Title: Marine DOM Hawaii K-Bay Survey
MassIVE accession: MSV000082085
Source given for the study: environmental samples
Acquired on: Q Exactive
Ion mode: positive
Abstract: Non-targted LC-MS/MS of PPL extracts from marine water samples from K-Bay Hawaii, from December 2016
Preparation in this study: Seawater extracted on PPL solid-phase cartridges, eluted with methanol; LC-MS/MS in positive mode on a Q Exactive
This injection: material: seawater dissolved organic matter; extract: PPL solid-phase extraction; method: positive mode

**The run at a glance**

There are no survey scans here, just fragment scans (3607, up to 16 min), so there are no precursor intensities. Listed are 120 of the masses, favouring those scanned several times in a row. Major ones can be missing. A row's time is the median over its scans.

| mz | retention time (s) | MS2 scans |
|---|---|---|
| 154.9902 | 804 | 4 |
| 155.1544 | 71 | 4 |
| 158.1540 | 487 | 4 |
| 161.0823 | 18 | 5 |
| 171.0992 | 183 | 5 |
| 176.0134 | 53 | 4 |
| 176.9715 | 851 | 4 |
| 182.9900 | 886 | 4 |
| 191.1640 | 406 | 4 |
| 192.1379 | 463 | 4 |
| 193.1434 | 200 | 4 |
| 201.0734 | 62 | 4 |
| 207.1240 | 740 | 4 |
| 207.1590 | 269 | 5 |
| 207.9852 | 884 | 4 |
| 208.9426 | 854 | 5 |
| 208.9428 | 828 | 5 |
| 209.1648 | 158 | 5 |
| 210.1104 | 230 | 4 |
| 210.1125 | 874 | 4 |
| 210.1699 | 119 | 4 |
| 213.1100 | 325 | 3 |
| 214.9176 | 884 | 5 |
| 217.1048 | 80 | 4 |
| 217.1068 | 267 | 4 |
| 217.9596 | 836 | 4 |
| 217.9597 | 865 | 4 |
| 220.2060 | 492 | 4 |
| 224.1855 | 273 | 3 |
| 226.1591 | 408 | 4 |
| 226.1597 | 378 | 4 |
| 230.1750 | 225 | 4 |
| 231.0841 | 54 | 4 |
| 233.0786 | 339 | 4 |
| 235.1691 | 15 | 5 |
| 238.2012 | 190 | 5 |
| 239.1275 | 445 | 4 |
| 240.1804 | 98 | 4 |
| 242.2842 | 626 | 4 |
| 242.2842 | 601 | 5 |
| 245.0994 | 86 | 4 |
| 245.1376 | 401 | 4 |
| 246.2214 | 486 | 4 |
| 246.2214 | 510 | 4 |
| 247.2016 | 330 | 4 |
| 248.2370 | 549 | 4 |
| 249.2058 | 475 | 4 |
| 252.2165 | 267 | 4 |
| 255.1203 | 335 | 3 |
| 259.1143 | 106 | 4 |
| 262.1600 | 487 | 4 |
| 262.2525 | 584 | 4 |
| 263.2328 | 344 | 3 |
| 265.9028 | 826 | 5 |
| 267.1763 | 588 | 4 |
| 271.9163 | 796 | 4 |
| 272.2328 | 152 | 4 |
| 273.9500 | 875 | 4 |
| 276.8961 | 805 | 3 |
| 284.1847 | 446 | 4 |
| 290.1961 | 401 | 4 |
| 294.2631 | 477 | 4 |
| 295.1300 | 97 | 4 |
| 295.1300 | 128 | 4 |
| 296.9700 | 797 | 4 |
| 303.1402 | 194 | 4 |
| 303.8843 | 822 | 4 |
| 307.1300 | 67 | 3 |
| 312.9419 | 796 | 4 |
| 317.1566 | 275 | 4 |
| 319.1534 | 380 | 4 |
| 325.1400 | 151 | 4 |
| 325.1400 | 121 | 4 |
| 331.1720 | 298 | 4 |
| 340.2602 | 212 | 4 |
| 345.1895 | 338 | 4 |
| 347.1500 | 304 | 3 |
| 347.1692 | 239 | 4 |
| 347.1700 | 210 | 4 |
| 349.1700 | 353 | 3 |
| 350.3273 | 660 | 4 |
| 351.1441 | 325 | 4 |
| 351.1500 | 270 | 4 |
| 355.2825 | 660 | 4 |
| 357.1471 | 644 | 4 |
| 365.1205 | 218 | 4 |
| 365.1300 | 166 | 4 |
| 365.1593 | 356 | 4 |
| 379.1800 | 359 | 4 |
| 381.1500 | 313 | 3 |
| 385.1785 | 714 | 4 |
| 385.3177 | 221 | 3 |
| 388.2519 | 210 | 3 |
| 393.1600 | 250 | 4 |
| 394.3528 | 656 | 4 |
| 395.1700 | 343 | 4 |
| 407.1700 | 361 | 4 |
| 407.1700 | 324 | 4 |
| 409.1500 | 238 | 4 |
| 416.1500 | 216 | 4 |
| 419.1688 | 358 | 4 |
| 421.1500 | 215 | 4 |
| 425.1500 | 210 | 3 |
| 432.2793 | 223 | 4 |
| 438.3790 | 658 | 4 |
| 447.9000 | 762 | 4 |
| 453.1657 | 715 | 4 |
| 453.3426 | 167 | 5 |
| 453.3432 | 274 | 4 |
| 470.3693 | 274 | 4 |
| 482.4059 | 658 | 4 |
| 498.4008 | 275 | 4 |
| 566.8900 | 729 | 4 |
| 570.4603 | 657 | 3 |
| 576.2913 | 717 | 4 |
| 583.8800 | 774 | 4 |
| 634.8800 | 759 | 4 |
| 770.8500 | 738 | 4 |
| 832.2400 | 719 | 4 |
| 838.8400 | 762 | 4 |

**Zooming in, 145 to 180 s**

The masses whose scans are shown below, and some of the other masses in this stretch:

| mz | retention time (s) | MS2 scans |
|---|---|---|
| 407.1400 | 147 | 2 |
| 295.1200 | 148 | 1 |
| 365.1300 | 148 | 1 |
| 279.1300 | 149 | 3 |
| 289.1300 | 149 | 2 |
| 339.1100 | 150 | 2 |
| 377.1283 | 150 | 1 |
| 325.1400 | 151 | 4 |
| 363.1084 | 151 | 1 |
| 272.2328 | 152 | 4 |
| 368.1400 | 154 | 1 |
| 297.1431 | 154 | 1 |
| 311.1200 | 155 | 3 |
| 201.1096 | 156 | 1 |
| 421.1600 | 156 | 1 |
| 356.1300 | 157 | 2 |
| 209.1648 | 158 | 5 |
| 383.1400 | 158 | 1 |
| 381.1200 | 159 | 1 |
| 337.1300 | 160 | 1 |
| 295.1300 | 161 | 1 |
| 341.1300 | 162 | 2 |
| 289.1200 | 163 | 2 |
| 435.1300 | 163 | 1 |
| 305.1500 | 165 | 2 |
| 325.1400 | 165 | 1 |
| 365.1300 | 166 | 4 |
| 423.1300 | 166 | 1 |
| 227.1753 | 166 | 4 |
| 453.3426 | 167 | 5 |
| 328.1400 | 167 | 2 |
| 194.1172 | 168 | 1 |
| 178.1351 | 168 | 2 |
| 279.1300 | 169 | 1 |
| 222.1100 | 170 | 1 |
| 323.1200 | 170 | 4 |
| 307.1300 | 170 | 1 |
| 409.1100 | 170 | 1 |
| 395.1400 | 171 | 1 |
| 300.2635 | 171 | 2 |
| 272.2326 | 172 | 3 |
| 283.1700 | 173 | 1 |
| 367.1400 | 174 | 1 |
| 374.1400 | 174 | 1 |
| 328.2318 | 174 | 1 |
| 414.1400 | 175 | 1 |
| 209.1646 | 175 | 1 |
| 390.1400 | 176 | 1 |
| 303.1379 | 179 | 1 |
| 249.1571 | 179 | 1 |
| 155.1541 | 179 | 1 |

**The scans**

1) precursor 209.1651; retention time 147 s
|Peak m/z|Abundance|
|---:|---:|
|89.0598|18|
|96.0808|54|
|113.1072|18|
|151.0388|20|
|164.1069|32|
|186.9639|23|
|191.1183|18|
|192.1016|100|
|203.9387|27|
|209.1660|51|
Best ion formula, uncertain: C12H21N2O+. Some main peaks are unassigned, so the spectrum may be mixed.

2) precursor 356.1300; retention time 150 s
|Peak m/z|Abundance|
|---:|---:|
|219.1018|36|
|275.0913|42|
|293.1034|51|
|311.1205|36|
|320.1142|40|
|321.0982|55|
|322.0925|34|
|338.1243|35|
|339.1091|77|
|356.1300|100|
Reads as metal adduct ion. Confidence 0.63.

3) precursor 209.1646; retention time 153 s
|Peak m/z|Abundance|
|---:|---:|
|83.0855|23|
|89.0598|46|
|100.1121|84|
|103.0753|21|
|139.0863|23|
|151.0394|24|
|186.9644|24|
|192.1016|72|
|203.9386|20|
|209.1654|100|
Best ion formula, uncertain: C12H21N2O+.

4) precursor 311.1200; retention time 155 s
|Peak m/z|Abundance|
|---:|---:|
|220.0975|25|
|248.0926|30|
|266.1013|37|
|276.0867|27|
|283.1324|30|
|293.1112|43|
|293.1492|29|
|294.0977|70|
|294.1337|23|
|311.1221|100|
Mass differences fit H2O to 293.1112. No formula scored well. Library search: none.

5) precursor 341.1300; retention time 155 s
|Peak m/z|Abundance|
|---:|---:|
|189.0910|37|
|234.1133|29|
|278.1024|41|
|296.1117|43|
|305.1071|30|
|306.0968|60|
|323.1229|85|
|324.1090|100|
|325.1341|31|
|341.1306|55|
Reads as metal adduct ion. Confidence 0.65.

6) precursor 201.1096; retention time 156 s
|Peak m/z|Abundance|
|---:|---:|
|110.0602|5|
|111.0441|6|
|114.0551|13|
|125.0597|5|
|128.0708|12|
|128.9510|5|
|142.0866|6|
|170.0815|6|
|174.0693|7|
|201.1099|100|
No formula scored well. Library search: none.

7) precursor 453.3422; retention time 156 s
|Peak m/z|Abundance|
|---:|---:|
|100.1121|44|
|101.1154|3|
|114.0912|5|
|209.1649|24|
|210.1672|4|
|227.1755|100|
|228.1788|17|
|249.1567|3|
Ion formula C24H45N4O4+; adduct and structure open. Confidence 0.91.
Peaks: 227.1755 = C12H23N2O2+; 209.1649 = C12H21N2O+; 114.0912 = C6H12NO+; 100.1121 = C6H14N+

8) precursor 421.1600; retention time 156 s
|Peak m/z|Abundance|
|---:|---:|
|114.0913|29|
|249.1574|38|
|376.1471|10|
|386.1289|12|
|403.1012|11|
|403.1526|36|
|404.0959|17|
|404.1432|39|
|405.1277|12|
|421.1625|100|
No formula scored well. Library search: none.

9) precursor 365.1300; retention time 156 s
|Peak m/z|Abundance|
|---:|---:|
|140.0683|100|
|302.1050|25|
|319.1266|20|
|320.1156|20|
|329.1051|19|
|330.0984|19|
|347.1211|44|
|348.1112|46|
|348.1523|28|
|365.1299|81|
Reads as metal adduct ion. Confidence 0.63.

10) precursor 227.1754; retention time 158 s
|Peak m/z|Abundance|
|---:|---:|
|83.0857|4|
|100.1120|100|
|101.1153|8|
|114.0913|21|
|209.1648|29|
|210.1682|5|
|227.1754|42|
Ion formula C12H23N2O2+; adduct and structure open. Confidence 1.00.
Peaks: 227.1754 = C12H23N2O2+ (precursor); 209.1648 = C12H21N2O+; 114.0913 = C6H12NO+; 100.1120 = C6H14N+; 83.0857 = C6H11+

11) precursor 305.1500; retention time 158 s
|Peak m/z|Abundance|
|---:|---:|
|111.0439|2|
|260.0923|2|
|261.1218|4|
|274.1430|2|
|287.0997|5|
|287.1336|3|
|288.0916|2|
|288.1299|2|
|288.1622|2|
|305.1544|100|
Mass differences fit C2H7N to 260.0923. No formula scored well. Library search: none.

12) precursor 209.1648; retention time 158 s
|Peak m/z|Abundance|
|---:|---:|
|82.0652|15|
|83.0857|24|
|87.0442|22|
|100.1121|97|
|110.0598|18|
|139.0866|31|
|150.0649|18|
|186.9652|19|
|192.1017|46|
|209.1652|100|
Best ion formula, uncertain: C12H21N2O+. Confidence 0.88.
Peaks: 209.1652 = C12H21N2O+ (precursor); 139.0866 = C7H11N2O+; 110.0598 = C6H8NO+; 100.1121 = C6H14N+; 83.0857 = C6H11+; 82.0652 = C5H8N+

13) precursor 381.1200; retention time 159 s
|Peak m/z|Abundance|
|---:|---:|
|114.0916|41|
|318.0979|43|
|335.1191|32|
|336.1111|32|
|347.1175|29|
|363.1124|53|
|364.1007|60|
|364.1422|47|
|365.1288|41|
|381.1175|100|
No formula scored well. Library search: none.

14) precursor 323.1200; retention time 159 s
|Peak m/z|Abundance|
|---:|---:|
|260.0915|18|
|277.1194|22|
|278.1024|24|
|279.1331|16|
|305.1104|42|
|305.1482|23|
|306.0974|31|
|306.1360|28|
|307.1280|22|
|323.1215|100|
Mass differences fit H2O to 305.1104. No formula scored well. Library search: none.

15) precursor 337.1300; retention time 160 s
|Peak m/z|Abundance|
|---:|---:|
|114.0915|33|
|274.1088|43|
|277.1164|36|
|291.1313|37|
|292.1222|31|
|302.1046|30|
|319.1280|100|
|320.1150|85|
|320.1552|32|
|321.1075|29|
No formula scored well. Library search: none.

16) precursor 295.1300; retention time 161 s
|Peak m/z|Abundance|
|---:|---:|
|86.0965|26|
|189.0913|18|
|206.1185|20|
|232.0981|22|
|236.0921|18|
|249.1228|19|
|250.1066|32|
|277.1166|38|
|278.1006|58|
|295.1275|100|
Tentatively NC(=O)CCC(NC(Cc1ccccc1)C(=O)O)C(=O)O (C14H18N2O5, [M+H]+). A better scan would help confirm this. Confidence 0.60.
Peaks: 295.1275 = C14H19N2O5+ (precursor); 278.1006 = C14H16NO5+; 277.1166 = C14H17N2O4+; 250.1066 = C13H16NO4+; 249.1228 = C13H17N2O3+; 236.0921 = C12H14NO4+; 232.0981 = C13H14NO3+; 206.1185 = C12H16NO2+; 189.0913 = C12H13O2+; 86.0965 = C5H12N+
Candidates for C14H18N2O5 [M+H]+, with the chance of each: 0.60 NC(=O)CCC(NC(Cc1ccccc1)C(=O)O)C(=O)O; 0.08 Glutamylphenylalanine, NC(CCC(=O)NC(Cc1ccccc1)C(=O)O)C(=O)O; 0.03 NC(=O)CCC(C(=O)O)N1C(=O)C2C3CCC(C3)C2C1=O; 0.29 not listed

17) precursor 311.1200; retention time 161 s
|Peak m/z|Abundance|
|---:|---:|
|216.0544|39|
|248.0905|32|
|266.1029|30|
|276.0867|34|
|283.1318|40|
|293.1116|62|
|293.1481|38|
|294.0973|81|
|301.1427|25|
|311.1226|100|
No formula scored well. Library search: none.

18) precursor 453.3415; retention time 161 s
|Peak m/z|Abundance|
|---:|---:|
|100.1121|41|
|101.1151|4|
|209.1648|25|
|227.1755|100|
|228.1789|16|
Ion formula C24H45N4O4+; adduct and structure open. Confidence 0.91.
Peaks: 227.1755 = C12H23N2O2+; 209.1648 = C12H21N2O+; 100.1121 = C6H14N+

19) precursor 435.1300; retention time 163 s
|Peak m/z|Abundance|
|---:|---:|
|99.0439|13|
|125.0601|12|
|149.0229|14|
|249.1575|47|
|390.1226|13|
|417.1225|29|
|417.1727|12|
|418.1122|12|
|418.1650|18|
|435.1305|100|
Fragments with one fitting formula: 125.0601 C7H9O2+. No formula scored well. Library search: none.

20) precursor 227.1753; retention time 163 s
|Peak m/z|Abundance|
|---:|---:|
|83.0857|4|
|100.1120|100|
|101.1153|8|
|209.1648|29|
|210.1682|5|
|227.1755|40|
Ion formula C12H23N2O2+; adduct and structure open. Confidence 1.00.
Peaks: 227.1755 = C12H23N2O2+ (precursor); 209.1648 = C12H21N2O+; 100.1120 = C6H14N+; 83.0857 = C6H11+

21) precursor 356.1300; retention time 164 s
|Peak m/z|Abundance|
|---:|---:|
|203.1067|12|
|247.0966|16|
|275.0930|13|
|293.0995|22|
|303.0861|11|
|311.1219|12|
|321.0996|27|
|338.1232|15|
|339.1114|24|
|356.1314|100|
Reads as metal adduct ion. Confidence 0.63.

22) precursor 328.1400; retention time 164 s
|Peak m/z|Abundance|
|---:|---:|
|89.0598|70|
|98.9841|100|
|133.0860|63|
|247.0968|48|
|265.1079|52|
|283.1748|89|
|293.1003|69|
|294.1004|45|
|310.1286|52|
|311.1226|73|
Ion formula C15H22NO7+; adduct and structure open. Confidence 0.95.
Peaks: 310.1286 = C15H20NO6+; 293.1003 = C15H17O6+; 265.1079 = C14H17O5+; 247.0968 = C14H15O4+; 133.0860 = C6H13O3+; 89.0598 = C4H9O2+

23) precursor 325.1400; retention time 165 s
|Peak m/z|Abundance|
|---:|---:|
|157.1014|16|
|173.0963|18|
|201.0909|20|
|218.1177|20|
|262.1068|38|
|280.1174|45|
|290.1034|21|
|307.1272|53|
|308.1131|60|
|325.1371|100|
Ion C15H21N2O6+, likely [M+H]+ of C15H20N2O6; structure open. Confidence 0.78.
Peaks: 325.1371 = C15H21N2O6+ (precursor); 308.1131 = C15H18NO6+; 307.1272 = C15H19N2O5+; 290.1034 = C15H16NO5+; 280.1174 = C14H18NO5+; 262.1068 = C14H16NO4+; 218.1177 = C13H16NO2+; 201.0909 = C13H13O2+; 173.0963 = C12H13O+; 157.1014 = C12H13+

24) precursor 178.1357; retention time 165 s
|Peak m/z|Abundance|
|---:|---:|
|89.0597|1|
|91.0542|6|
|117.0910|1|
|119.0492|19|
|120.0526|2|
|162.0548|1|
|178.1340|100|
Fragments with one fitting formula: 91.0542 C7H7+. Often a marker: 91.0542 (benzyl or tropylium); isomers are possible. Ranked ion formulas (unconfirmed): C9H21ClN+ 0.10. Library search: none.

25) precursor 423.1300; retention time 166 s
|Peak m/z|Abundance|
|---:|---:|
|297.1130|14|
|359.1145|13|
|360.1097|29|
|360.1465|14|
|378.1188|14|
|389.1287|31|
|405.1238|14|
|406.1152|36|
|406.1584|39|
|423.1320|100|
Mass differences fit CH2O2 + H2O to 359.1145. No formula scored well. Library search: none.

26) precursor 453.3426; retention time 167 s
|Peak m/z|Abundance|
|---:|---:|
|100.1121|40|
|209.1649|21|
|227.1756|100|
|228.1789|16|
Ion formula C24H45N4O4+; adduct and structure open. Confidence 0.91.
Peaks: 227.1756 = C12H23N2O2+; 209.1649 = C12H21N2O+; 100.1121 = C6H14N+

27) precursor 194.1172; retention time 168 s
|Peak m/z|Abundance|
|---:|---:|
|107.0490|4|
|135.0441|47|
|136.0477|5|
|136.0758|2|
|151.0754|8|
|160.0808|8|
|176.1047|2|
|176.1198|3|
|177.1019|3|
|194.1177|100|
Ion formula C11H16NO2+; adduct and structure open. Confidence 0.99.
Peaks: 194.1177 = C11H16NO2+ (precursor); 151.0754 = C9H11O2+; 136.0758 = C8H10NO+; 135.0441 = C8H7O2+; 107.0490 = C7H7O+

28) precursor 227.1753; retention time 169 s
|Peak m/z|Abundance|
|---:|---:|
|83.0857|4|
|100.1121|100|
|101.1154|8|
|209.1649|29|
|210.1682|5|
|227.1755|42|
Ion formula C12H23N2O2+; adduct and structure open. Confidence 1.00.
Peaks: 227.1755 = C12H23N2O2+ (precursor); 209.1649 = C12H21N2O+; 100.1121 = C6H14N+; 83.0857 = C6H11+

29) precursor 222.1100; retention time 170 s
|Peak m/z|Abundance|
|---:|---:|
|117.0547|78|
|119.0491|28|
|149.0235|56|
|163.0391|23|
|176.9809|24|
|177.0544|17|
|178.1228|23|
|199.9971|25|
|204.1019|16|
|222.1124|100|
Fragments with one fitting formula: 117.0547 C5H9O3+. No formula scored well. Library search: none.

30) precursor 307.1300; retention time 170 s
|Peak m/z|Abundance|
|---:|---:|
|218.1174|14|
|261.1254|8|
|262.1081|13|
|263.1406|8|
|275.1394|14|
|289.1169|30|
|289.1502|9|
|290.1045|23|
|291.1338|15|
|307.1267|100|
Best ion formula, uncertain: C15H19N2O5+. The call may need more than this one scan. Confidence 0.63.
Peaks: 307.1267 = C15H19N2O5+ (precursor); 289.1169 = C15H17N2O4+; 263.1406 = C14H19N2O3+; 262.1081 = C14H16NO4+; 218.1174 = C13H16NO2+

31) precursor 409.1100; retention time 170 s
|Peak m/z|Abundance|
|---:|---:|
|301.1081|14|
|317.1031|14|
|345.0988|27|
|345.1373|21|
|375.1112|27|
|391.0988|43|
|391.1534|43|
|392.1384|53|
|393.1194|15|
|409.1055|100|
Mass differences fit H2O to 391.0988. No formula scored well. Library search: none.

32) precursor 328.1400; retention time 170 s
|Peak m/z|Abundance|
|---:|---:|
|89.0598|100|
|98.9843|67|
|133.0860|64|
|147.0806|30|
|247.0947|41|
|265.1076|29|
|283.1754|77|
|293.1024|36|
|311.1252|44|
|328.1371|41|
Ion formula C15H22NO7+; adduct and structure open. Confidence 0.95.
Peaks: 328.1371 = C15H22NO7+ (precursor); 293.1024 = C15H17O6+; 265.1076 = C14H17O5+; 147.0806 = C10H11O+; 133.0860 = C6H13O3+; 89.0598 = C4H9O2+

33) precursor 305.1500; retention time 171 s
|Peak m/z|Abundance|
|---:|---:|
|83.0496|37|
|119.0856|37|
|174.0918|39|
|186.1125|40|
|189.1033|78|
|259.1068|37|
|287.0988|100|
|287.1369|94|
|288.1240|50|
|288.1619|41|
Mass differences fit NH3 to 288.1240. Fragments with one fitting formula: 119.0856 C9H11+, 83.0496 C5H7O+. No formula scored well. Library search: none.

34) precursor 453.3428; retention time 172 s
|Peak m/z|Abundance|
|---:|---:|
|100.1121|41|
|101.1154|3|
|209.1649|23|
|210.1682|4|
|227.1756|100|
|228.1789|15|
Ion formula C24H45N4O4+; adduct and structure open. Confidence 0.91.
Peaks: 227.1756 = C12H23N2O2+; 209.1649 = C12H21N2O+; 100.1121 = C6H14N+

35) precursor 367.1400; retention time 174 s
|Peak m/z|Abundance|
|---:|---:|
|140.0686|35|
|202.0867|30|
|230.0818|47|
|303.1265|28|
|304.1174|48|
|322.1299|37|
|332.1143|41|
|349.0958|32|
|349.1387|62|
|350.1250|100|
No formula scored well. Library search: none.

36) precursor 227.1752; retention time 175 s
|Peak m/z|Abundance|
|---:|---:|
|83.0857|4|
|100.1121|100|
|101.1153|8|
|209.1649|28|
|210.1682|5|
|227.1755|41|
Ion formula C12H23N2O2+; adduct and structure open. Confidence 1.00.
Peaks: 227.1755 = C12H23N2O2+ (precursor); 209.1649 = C12H21N2O+; 100.1121 = C6H14N+; 83.0857 = C6H11+

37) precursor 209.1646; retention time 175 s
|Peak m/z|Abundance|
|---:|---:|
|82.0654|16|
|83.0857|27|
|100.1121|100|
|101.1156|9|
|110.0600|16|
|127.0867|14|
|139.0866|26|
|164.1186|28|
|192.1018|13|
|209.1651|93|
Ion formula C12H21N2O+; adduct and structure open. Confidence 1.00.
Peaks: 209.1651 = C12H21N2O+ (precursor); 164.1186 = C11H16O+•; 139.0866 = C7H11N2O+; 127.0867 = C6H11N2O+; 110.0600 = C6H8NO+; 100.1121 = C6H14N+; 83.0857 = C6H11+; 82.0654 = C5H8N+

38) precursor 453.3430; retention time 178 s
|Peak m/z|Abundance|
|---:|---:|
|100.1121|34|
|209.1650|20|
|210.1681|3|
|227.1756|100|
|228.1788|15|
Ion formula C24H45N4O4+; adduct and structure open. Confidence 0.91.
Peaks: 227.1756 = C12H23N2O2+; 209.1650 = C12H21N2O+; 100.1121 = C6H14N+

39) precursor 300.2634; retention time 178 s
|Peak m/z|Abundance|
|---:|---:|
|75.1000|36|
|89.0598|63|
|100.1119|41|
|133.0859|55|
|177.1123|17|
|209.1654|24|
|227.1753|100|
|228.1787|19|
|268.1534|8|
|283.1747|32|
Fragments with one fitting formula: 100.1119 C6H14N+, 89.0598 C4H9O2+. Often a marker: 89.0598 (polyethylene glycol unit); isomers are possible. No formula scored well. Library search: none.

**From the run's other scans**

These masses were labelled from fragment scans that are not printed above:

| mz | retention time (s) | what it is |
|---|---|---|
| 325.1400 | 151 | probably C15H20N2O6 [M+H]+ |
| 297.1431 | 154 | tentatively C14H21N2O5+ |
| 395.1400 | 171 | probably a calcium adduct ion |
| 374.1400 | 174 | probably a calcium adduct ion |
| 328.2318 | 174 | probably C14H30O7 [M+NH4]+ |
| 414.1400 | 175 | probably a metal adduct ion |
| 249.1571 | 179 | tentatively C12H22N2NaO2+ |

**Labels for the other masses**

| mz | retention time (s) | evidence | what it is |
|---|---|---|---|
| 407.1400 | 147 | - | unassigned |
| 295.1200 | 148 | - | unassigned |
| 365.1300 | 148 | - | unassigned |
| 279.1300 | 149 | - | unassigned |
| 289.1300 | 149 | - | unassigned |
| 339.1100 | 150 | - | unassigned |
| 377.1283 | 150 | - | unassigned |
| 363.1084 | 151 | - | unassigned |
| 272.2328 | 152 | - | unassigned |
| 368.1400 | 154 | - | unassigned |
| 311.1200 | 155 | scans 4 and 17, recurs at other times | unassigned (perhaps background, or a peak's tail) |
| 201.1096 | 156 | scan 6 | unassigned |
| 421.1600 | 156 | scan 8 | unassigned |
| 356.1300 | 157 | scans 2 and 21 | probably a metal adduct ion |
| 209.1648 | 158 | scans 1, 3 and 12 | tentatively C12H21N2O+ (the spectrum may be mixed) |
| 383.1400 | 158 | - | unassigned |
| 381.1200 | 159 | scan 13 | unassigned |
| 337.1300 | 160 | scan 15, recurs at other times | unassigned (perhaps background, or a peak's tail) |
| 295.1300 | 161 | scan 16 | tentatively NC(=O)CCC(NC(Cc1ccccc1)C(=O)O)C(=O)O, C14H18N2O5 [M+H]+ |
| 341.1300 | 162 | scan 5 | probably a metal adduct ion |
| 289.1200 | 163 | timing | probably [M+H-2H2O]+ of the molecule that gives 325.1400 (C15H20N2O6) |
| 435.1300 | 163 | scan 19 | unassigned |
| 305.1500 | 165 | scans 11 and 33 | unassigned |
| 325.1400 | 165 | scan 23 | probably C15H20N2O6 [M+H]+ |
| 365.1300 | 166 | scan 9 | probably a metal adduct ion |
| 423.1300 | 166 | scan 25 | unassigned |
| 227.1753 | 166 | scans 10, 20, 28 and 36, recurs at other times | C12H23N2O2+ (perhaps background, or a peak's tail) |
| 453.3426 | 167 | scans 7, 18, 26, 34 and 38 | C24H45N4O4+ |
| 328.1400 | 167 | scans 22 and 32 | C15H22NO7+ |
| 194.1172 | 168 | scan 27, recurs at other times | C11H16NO2+ (perhaps background, or a peak's tail) |
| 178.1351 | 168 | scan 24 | unassigned |
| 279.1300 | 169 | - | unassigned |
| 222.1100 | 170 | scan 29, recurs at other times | unassigned (perhaps background, or a peak's tail) |
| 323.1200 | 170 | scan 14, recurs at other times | unassigned (perhaps background, or a peak's tail) |
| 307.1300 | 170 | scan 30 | tentatively C15H19N2O5+ |
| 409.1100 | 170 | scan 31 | unassigned |
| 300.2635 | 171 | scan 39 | unassigned |
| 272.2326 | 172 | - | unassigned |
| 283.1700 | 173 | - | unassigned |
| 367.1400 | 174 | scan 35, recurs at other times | unassigned (perhaps background, or a peak's tail) |
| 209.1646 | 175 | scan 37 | C12H21N2O+ |
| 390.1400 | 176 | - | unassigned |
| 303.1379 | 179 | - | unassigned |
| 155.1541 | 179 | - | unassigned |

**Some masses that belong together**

- At 165 s, 2 masses probably come from one molecule, C15H20N2O6: 325.1400 [M+H]+ and 289.1200 [M+H-2H2O]+.